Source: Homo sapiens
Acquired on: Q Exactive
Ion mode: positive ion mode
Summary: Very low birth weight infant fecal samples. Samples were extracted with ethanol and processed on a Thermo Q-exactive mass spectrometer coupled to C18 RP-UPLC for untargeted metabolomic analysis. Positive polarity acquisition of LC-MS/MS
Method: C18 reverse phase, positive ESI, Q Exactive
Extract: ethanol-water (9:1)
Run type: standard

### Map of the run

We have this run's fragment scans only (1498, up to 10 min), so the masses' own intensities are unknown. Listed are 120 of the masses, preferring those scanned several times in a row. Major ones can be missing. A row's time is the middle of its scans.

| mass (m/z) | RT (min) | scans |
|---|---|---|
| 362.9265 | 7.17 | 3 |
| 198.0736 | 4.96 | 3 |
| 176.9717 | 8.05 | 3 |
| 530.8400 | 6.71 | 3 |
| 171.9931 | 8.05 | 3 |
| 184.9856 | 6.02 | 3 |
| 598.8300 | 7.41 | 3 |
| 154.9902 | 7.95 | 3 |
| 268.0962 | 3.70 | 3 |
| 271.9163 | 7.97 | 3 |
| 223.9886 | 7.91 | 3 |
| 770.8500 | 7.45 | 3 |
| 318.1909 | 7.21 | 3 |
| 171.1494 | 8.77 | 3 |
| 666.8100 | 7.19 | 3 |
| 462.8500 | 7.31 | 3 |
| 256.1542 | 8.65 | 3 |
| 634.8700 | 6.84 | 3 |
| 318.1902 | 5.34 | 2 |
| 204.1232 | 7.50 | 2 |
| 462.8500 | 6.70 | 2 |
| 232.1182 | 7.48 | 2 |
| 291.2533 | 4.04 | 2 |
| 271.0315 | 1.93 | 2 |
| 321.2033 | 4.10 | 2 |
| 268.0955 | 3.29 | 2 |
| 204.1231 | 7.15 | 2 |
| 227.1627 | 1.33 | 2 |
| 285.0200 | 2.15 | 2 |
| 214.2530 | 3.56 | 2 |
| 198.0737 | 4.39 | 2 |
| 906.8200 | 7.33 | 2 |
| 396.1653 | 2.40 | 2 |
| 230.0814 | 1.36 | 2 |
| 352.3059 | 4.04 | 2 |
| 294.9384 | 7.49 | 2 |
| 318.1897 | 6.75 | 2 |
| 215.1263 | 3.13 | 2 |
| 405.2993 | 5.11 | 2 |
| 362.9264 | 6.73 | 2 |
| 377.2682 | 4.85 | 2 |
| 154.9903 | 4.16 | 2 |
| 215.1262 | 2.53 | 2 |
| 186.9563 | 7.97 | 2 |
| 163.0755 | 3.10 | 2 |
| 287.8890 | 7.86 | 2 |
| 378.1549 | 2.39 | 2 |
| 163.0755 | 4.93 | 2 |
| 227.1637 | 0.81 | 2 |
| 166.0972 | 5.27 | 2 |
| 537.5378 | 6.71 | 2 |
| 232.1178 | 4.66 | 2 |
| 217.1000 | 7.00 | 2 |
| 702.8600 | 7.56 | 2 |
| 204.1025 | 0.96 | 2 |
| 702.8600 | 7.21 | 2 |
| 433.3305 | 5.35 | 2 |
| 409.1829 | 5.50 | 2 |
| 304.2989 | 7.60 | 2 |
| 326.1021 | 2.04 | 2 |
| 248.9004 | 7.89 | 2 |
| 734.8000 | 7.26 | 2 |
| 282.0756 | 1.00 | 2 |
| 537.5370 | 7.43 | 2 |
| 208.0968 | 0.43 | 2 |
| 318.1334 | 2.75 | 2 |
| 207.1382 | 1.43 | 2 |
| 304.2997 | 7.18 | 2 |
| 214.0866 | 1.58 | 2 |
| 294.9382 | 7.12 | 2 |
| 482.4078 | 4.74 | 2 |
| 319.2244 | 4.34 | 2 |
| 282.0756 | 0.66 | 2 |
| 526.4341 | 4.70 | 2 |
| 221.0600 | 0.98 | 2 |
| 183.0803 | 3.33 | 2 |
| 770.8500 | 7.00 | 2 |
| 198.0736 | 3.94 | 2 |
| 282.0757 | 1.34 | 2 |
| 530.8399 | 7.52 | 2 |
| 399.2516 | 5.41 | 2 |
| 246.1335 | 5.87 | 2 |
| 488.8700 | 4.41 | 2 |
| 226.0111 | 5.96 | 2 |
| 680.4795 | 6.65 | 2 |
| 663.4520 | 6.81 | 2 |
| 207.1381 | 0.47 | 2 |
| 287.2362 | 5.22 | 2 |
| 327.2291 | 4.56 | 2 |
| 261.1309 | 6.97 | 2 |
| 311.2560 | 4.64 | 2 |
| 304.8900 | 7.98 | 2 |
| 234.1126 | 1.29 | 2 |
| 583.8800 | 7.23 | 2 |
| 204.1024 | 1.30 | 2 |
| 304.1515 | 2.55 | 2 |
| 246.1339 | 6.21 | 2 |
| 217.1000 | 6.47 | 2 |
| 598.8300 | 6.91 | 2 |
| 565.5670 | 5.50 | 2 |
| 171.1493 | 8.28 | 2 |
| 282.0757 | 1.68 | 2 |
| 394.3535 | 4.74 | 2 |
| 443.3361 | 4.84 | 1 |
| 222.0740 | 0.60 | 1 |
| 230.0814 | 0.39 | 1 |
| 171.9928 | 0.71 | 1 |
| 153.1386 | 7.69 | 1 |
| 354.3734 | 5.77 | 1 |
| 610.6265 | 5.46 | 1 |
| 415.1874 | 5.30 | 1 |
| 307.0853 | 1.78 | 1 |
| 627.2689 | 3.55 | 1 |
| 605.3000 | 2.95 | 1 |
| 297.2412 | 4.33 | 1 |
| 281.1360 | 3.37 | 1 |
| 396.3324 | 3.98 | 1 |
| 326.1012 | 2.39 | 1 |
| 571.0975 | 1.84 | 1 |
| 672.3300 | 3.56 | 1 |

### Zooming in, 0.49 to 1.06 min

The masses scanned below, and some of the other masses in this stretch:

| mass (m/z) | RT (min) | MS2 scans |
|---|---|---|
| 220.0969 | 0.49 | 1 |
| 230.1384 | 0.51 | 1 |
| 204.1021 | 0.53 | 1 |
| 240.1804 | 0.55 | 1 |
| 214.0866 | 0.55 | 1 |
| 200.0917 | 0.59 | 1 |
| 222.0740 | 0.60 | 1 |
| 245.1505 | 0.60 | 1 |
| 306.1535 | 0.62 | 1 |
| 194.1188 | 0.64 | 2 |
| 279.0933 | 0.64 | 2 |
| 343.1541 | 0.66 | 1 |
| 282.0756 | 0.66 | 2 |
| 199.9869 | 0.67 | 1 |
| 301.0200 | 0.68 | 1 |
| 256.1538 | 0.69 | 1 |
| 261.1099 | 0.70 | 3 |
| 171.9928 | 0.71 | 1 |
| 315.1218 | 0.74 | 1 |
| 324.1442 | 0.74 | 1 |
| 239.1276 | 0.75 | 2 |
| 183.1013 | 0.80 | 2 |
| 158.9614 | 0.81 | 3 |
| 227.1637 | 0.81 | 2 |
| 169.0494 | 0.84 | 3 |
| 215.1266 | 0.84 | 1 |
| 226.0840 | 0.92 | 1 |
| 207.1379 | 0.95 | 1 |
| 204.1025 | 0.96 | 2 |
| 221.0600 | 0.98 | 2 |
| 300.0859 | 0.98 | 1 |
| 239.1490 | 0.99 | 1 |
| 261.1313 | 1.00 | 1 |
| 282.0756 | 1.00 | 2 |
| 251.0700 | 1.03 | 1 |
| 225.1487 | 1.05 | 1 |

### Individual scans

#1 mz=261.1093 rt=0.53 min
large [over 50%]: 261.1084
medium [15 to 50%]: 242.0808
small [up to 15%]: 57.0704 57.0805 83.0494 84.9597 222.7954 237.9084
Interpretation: Ion formula probably C13H18NaO4+. This ion alone may not settle the call.

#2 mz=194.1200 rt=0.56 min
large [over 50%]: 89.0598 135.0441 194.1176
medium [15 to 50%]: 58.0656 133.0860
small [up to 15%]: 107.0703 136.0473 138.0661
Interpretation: C11H16NO2+; most likely C11H15NO2 as [M+H]+. No structure assigned.
Annotated peaks:
58.0656: C3H8N+ (loss of C8H8O2)
135.0441: C8H7O2+ (loss of C3H9N)
194.1176: C11H16NO2+ precursor

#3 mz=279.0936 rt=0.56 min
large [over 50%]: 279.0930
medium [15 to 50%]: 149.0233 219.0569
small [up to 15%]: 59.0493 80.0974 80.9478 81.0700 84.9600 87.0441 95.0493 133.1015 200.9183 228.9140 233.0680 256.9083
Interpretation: Composition C18H16OP+; not identified further. A better scan would help confirm this.

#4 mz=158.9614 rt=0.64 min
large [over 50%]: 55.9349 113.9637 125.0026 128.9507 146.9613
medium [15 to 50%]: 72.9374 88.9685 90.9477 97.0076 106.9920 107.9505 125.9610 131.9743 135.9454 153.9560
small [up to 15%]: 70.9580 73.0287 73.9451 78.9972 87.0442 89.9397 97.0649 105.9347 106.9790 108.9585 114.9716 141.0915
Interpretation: Reads as salt cluster ion.

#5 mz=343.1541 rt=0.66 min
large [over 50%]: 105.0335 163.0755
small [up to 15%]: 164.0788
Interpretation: Tentatively Di(propylene glycol) dibenzoate, CC(COCC(C)OC(=O)c1ccccc1)OC(=O)c1ccccc1 (C20H22O5, [M+H]+). Class: Benzene and substituted derivatives.
Structure candidates for C20H22O5 [M+H]+, most likely first:
Di(propylene glycol) dibenzoate, CC(COCC(C)OC(=O)c1ccccc1)OC(=O)c1ccccc1 (61%)
2-(2-benzoyloxypropoxy)propyl benzoate, CC(COC(=O)c1ccccc1)OCC(C)OC(=O)c1ccccc1 (11%)
3-(3-benzoyloxypropoxy)propyl benzoate, O=C(OCCCOCCCOC(=O)c1ccccc1)c1ccccc1 (10%)
2-(1-benzoyloxypropan-2-yloxy)propyl benzoate, CC(COC(=O)c1ccccc1)OC(C)COC(=O)c1ccccc1 (9%)
something else (9%)
Annotated peaks:
105.0335: C7H5O+
163.0755: C10H11O2+ (loss of C10H12O3)

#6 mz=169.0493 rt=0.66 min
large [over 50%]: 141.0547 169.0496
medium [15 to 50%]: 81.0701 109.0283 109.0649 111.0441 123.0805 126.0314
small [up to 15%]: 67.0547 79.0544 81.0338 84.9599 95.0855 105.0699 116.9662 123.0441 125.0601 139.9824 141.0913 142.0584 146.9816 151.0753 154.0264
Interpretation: C8H9O4+; most likely C8H8O4 as [M+H]+. No structure assigned.
Structure candidates for C8H8O4 [M+H]+, most likely first:
2,6-Dimethoxyquinone, COC1=CC(=O)C=C(OC)C1=O (17%)
2,5-Dimethoxy-1,4-benzoquinone, COC1=CC(=O)C(OC)=CC1=O (10%)
4,5-dimethoxycyclohexa-3,5-diene-1,2-dione, COC1=CC(=O)C(=O)C=C1OC (4%)
3,5-dimethoxycyclohexa-3,5-diene-1,2-dione, COC1=CC(=O)C(=O)C(OC)=C1 (4%)
2,3-Dimethoxy-1,4-benzoquinone, COC1=C(OC)C(=O)C=CC1=O (3%)
something else (62%)
Annotated peaks:
67.0547: C5H7+ (loss of C3H2O4)
79.0544: C6H7+ (loss of C2H2O4)
81.0338: C5H5O+ (loss of C3H4O3)
81.0701: C6H9+ (loss of C2O4)
109.0283: C6H5O2+ (loss of C2H4O2)
111.0441: C6H7O2+ (loss of C2H2O2)
123.0441: C7H7O2+ (loss of CH2O2)
125.0601: C7H9O2+ (loss of CO2)
126.0314: C6H6O3+•
141.0547: C7H9O3+ (loss of CO)
169.0496: C8H9O4+ precursor

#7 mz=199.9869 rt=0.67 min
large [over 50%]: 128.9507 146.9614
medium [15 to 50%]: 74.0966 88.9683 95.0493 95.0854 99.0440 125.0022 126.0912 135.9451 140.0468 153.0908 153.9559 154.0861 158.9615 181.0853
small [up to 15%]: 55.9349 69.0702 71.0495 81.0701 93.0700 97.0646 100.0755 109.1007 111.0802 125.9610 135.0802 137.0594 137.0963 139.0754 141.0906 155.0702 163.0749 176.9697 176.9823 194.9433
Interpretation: Reads as iron adduct ion (FeC5H8N2O3+).

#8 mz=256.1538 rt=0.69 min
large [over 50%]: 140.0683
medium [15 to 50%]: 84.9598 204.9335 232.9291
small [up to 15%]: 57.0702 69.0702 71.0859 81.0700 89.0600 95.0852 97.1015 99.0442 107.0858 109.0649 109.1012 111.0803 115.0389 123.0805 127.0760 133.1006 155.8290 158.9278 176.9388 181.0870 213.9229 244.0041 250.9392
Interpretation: Ion formula probably C13H22NO4+. A better scan would help confirm this. Much of the strong signal is not assigned to this ion.

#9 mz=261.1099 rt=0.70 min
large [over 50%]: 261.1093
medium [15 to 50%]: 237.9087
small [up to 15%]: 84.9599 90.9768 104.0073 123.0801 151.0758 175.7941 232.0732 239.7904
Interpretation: Ion formula probably C13H18NaO4+. This ion alone may not settle the call.

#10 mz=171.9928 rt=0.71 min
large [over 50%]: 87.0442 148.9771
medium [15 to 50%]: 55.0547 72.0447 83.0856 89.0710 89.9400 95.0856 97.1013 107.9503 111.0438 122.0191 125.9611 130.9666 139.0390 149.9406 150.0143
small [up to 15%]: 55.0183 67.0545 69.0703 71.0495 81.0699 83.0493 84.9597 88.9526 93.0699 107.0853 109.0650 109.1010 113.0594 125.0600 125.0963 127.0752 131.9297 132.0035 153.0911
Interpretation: Reads as inorganic or metal-containing ion. A better scan would help confirm this.

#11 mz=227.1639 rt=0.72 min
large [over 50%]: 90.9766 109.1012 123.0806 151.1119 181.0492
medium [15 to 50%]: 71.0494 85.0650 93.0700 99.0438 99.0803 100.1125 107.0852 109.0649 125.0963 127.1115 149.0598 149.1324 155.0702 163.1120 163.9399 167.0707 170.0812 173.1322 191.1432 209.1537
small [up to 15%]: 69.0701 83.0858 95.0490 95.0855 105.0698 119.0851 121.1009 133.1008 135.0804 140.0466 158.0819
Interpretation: C13H23O3+; most likely C13H22O3 as [M+H]+. No structure assigned.
Annotated peaks:
69.0701: C5H9+ (loss of C8H14O3)
71.0494: C4H7O+ (loss of C9H16O2)
83.0858: C6H11+ (loss of C7H12O3)
85.0650: C5H9O+ (loss of C8H14O2)
93.0700: C7H9+ (loss of C6H14O3)
95.0490: C6H7O+ (loss of C7H16O2)
95.0855: C7H11+ (loss of C6H12O3)
99.0438: C5H7O2+ (loss of C8H16O)
99.0803: C6H11O+ (loss of C7H12O2)
105.0698: C8H9+
107.0852: C8H11+ (loss of C5H12O3)
109.0649: C7H9O+ (loss of C6H14O2)
109.1012: C8H13+ (loss of C5H10O3)
119.0851: C9H11+
121.1009: C9H13+ (loss of C4H10O3)
123.0806: C8H11O+ (loss of C5H12O2)
125.0963: C8H13O+ (loss of C5H10O2)
127.1115: C8H15O+ (loss of C5H8O2)
133.1008: C10H13+
149.1324: C11H17+ (loss of C2H6O3)
151.1119: C10H15O+ (loss of C3H8O2)
155.0702: C8H11O3+ (loss of C5H12)
163.1120: C11H15O+
173.1322: C13H17+ (loss of 3 H2O)
191.1432: C13H19O+ (loss of 2 H2O)
209.1537: C13H21O2+ (loss of H2O)

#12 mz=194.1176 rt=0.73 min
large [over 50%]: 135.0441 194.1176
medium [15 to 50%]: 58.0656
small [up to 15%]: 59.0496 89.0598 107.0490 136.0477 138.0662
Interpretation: [M]+ of C11H16NO2; a weak lead is (4-carboxyphenyl)methyl-trimethylazanium, C[N+](C)(C)Cc1ccc(C(=O)O)cc1 or something close to it.
Structure candidates for C11H16NO2 [M]+, most likely first:
(4-carboxyphenyl)methyl-trimethylazanium, C[N+](C)(C)Cc1ccc(C(=O)O)cc1 (38%)
(3-carboxyphenyl)methyl-trimethylazanium, C[N+](C)(C)Cc1cccc(C(=O)O)c1 (6%)
something else (56%)
Annotated peaks:
58.0656: C3H8N+ (loss of C8H8O2)
59.0496: C3H7O+ (loss of C8H9NO)
107.0490: C7H7O+ (loss of C4H9NO)
135.0441: C8H7O2+ (loss of C3H9N)
194.1176: C11H16NO2+ precursor

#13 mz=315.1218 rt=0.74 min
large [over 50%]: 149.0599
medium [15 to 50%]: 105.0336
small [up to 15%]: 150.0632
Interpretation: Likely Diethylene glycol dibenzoate, O=C(OCCOCCOC(=O)c1ccccc1)c1ccccc1 (C18H18O5, [M+H]+).
Structure candidates for C18H18O5 [M+H]+, most likely first:
Diethylene glycol dibenzoate, O=C(OCCOCCOC(=O)c1ccccc1)c1ccccc1 (84%)
something else (16%)
Annotated peaks:
105.0336: C7H5O+ benzoyl
149.0599: C9H9O2+ (loss of C9H10O3)

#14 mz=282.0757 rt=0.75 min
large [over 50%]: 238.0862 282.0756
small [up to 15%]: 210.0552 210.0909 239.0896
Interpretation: C16H12NO4+; most likely C16H11NO4 as [M+H]+. No structure assigned.
Annotated peaks:
210.0552: C13H8NO2+ (loss of C3H4O2)
210.0909: C14H12NO+ (loss of C2O3)
238.0862: C15H12NO2+ (loss of CO2)
282.0756: C16H12NO4+ precursor

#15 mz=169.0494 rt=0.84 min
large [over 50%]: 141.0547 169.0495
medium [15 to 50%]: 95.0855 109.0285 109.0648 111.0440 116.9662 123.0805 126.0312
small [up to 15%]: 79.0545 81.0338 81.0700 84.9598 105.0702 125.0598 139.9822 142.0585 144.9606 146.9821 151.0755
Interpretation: C8H9O4+; most likely C8H8O4 as [M+H]+. No structure assigned.
Structure candidates for C8H8O4 [M+H]+, most likely first:
2,6-Dimethoxyquinone, COC1=CC(=O)C=C(OC)C1=O (17%)
2,5-Dimethoxy-1,4-benzoquinone, COC1=CC(=O)C(OC)=CC1=O (10%)
4,5-dimethoxycyclohexa-3,5-diene-1,2-dione, COC1=CC(=O)C(=O)C=C1OC (4%)
3,5-dimethoxycyclohexa-3,5-diene-1,2-dione, COC1=CC(=O)C(=O)C(OC)=C1 (4%)
2,3-Dimethoxy-1,4-benzoquinone, COC1=C(OC)C(=O)C=CC1=O (3%)
something else (62%)
Annotated peaks:
79.0545: C6H7+ (loss of C2H2O4)
81.0338: C5H5O+ (loss of C3H4O3)
81.0700: C6H9+ (loss of C2O4)
109.0285: C6H5O2+ (loss of C2H4O2)
111.0440: C6H7O2+ (loss of C2H2O2)
125.0598: C7H9O2+ (loss of CO2)
126.0312: C6H6O3+•
141.0547: C7H9O3+ (loss of CO)
169.0495: C8H9O4+ precursor

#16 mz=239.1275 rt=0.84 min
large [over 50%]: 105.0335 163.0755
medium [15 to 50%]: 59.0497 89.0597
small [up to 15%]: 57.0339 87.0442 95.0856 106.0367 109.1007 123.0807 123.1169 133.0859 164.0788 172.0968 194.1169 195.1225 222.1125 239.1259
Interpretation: C13H19O4+; most likely C13H18O4 as [M+H]+. No structure assigned.
Structure candidates for C13H18O4 [M+H]+, most likely first:
2-[2-(2-methoxyethoxy)ethoxy]-1-phenylethanone, COCCOCCOCC(=O)c1ccccc1 (14%)
1-(2-hydroxypropoxy)propan-2-yl benzoate, CC(O)COCC(C)OC(=O)c1ccccc1 (9%)
something else (77%)
Annotated peaks:
57.0339: C3H5O+ (loss of C10H14O3)
59.0497: C3H7O+ (loss of C10H12O3)
87.0442: C4H7O2+ (loss of C9H12O2)
89.0597: C4H9O2+ (loss of C9H10O2)
95.0856: C7H11+ (loss of C6H8O4)
105.0335: C7H5O+ (loss of C6H14O3)
109.1007: C8H13+ (loss of C5H6O4)
123.0807: C8H11O+ (loss of C5H8O3)
123.1169: C9H15+ (loss of C4H4O4)
133.0859: C6H13O3+ (loss of C7H6O)
163.0755: C10H11O2+ (loss of C3H8O2)
239.1259: C13H19O4+ precursor

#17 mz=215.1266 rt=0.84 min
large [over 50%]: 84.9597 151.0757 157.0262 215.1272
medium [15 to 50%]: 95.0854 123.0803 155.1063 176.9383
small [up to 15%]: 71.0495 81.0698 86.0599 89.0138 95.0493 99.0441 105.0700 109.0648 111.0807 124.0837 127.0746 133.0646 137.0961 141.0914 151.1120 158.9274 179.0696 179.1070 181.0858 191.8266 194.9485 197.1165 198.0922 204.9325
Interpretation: Ion formula probably C11H19O4+. A better scan would help confirm this.

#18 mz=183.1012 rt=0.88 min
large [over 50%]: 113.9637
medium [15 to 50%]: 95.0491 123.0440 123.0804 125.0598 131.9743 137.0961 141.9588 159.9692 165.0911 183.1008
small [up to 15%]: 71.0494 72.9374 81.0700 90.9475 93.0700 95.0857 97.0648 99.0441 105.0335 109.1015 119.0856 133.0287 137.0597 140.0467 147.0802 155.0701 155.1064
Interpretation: C10H15O3+; most likely C10H14O3 as [M+H]+. No structure assigned.

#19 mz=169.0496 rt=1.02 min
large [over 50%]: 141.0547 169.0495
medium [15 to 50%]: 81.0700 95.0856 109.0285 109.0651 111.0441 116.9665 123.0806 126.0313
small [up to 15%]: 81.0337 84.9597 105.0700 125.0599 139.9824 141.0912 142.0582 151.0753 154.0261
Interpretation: C8H9O4+; most likely C8H8O4 as [M+H]+. No structure assigned.
Structure candidates for C8H8O4 [M+H]+, most likely first:
2,6-Dimethoxyquinone, COC1=CC(=O)C=C(OC)C1=O (17%)
2,5-Dimethoxy-1,4-benzoquinone, COC1=CC(=O)C(OC)=CC1=O (10%)
4,5-dimethoxycyclohexa-3,5-diene-1,2-dione, COC1=CC(=O)C(=O)C=C1OC (4%)
3,5-dimethoxycyclohexa-3,5-diene-1,2-dione, COC1=CC(=O)C(=O)C(OC)=C1 (4%)
2,3-Dimethoxy-1,4-benzoquinone, COC1=C(OC)C(=O)C=CC1=O (3%)
something else (62%)
Annotated peaks:
81.0337: C5H5O+ (loss of C3H4O3)
81.0700: C6H9+ (loss of C2O4)
109.0285: C6H5O2+ (loss of C2H4O2)
111.0441: C6H7O2+ (loss of C2H2O2)
125.0599: C7H9O2+ (loss of CO2)
126.0313: C6H6O3+•
141.0547: C7H9O3+ (loss of CO)
169.0495: C8H9O4+ precursor

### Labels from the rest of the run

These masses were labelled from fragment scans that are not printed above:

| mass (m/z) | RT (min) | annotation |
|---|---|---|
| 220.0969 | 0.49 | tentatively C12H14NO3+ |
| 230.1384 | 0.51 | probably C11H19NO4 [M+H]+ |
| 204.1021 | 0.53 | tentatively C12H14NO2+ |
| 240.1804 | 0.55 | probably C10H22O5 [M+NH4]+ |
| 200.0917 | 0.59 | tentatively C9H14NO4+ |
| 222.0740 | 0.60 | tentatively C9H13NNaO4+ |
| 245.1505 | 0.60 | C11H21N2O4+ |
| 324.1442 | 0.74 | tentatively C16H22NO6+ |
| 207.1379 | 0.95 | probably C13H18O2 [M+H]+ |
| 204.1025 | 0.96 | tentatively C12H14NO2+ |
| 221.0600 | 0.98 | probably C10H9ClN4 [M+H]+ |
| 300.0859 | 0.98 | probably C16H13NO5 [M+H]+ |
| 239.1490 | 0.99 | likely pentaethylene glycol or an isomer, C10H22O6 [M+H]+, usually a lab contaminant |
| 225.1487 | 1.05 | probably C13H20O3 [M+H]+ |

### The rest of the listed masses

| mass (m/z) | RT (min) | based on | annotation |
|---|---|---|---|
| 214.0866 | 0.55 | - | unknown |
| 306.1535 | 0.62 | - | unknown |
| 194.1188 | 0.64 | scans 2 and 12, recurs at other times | tentatively (4-carboxyphenyl)methyl-trimethylazanium or an isomer, C11H16NO2 [M]+, usually a lab contaminant (perhaps background, or a peak's tail) |
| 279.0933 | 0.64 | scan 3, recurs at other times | probably C18H16OP+ (perhaps background, or a peak's tail) |
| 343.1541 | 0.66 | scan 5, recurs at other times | tentatively Di(propylene glycol) dibenzoate, C20H22O5 [M+H]+, usually a lab contaminant (perhaps background, or a peak's tail) |
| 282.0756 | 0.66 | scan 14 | probably C16H11NO4 [M+H]+ |
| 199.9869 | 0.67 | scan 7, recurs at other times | probably an iron adduct ion (perhaps background, or a peak's tail) |
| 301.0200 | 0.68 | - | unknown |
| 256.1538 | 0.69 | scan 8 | tentatively C13H22NO4+ (the spectrum may be mixed) |
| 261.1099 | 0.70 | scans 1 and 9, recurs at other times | tentatively C13H18NaO4+ (perhaps background, or a peak's tail) |
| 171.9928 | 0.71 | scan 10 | probably an inorganic or metal-containing ion |
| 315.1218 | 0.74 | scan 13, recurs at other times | likely Diethylene glycol dibenzoate, C18H18O5 [M+H]+, usually a lab contaminant (perhaps background, or a peak's tail) |
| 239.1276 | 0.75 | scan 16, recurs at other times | probably C13H18O4 [M+H]+ (perhaps background, or a peak's tail) |
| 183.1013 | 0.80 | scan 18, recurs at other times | probably C10H14O3 [M+H]+ (perhaps background, or a peak's tail) |
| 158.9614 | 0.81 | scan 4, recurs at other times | probably a salt cluster ion (perhaps background, or a peak's tail) |
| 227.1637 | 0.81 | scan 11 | probably C13H22O3 [M+H]+ |
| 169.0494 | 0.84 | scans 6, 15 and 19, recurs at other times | probably C8H8O4 [M+H]+ (perhaps background, or a peak's tail) |
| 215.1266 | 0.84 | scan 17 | tentatively C11H19O4+ |
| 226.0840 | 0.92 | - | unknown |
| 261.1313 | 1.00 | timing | probably [M+Na]+ of the molecule that gives 239.1490 (likely pentaethylene glycol or an isomer), usually a lab contaminant |
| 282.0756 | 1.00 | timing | probably [M+H-H2O]+ of the molecule that gives 300.0859 (C16H13NO5) |
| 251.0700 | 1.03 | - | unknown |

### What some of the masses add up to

- At 0.98 min, 2 masses probably come from one molecule, C16H13NO5: 300.0859 [M+H]+ and 282.0756 [M+H-H2O]+.
- At 0.99 min, 2 masses probably come from one molecule, likely pentaethylene glycol or an isomer (C10H22O6), usually a lab contaminant: 239.1490 [M+H]+ and 261.1313 [M+Na]+.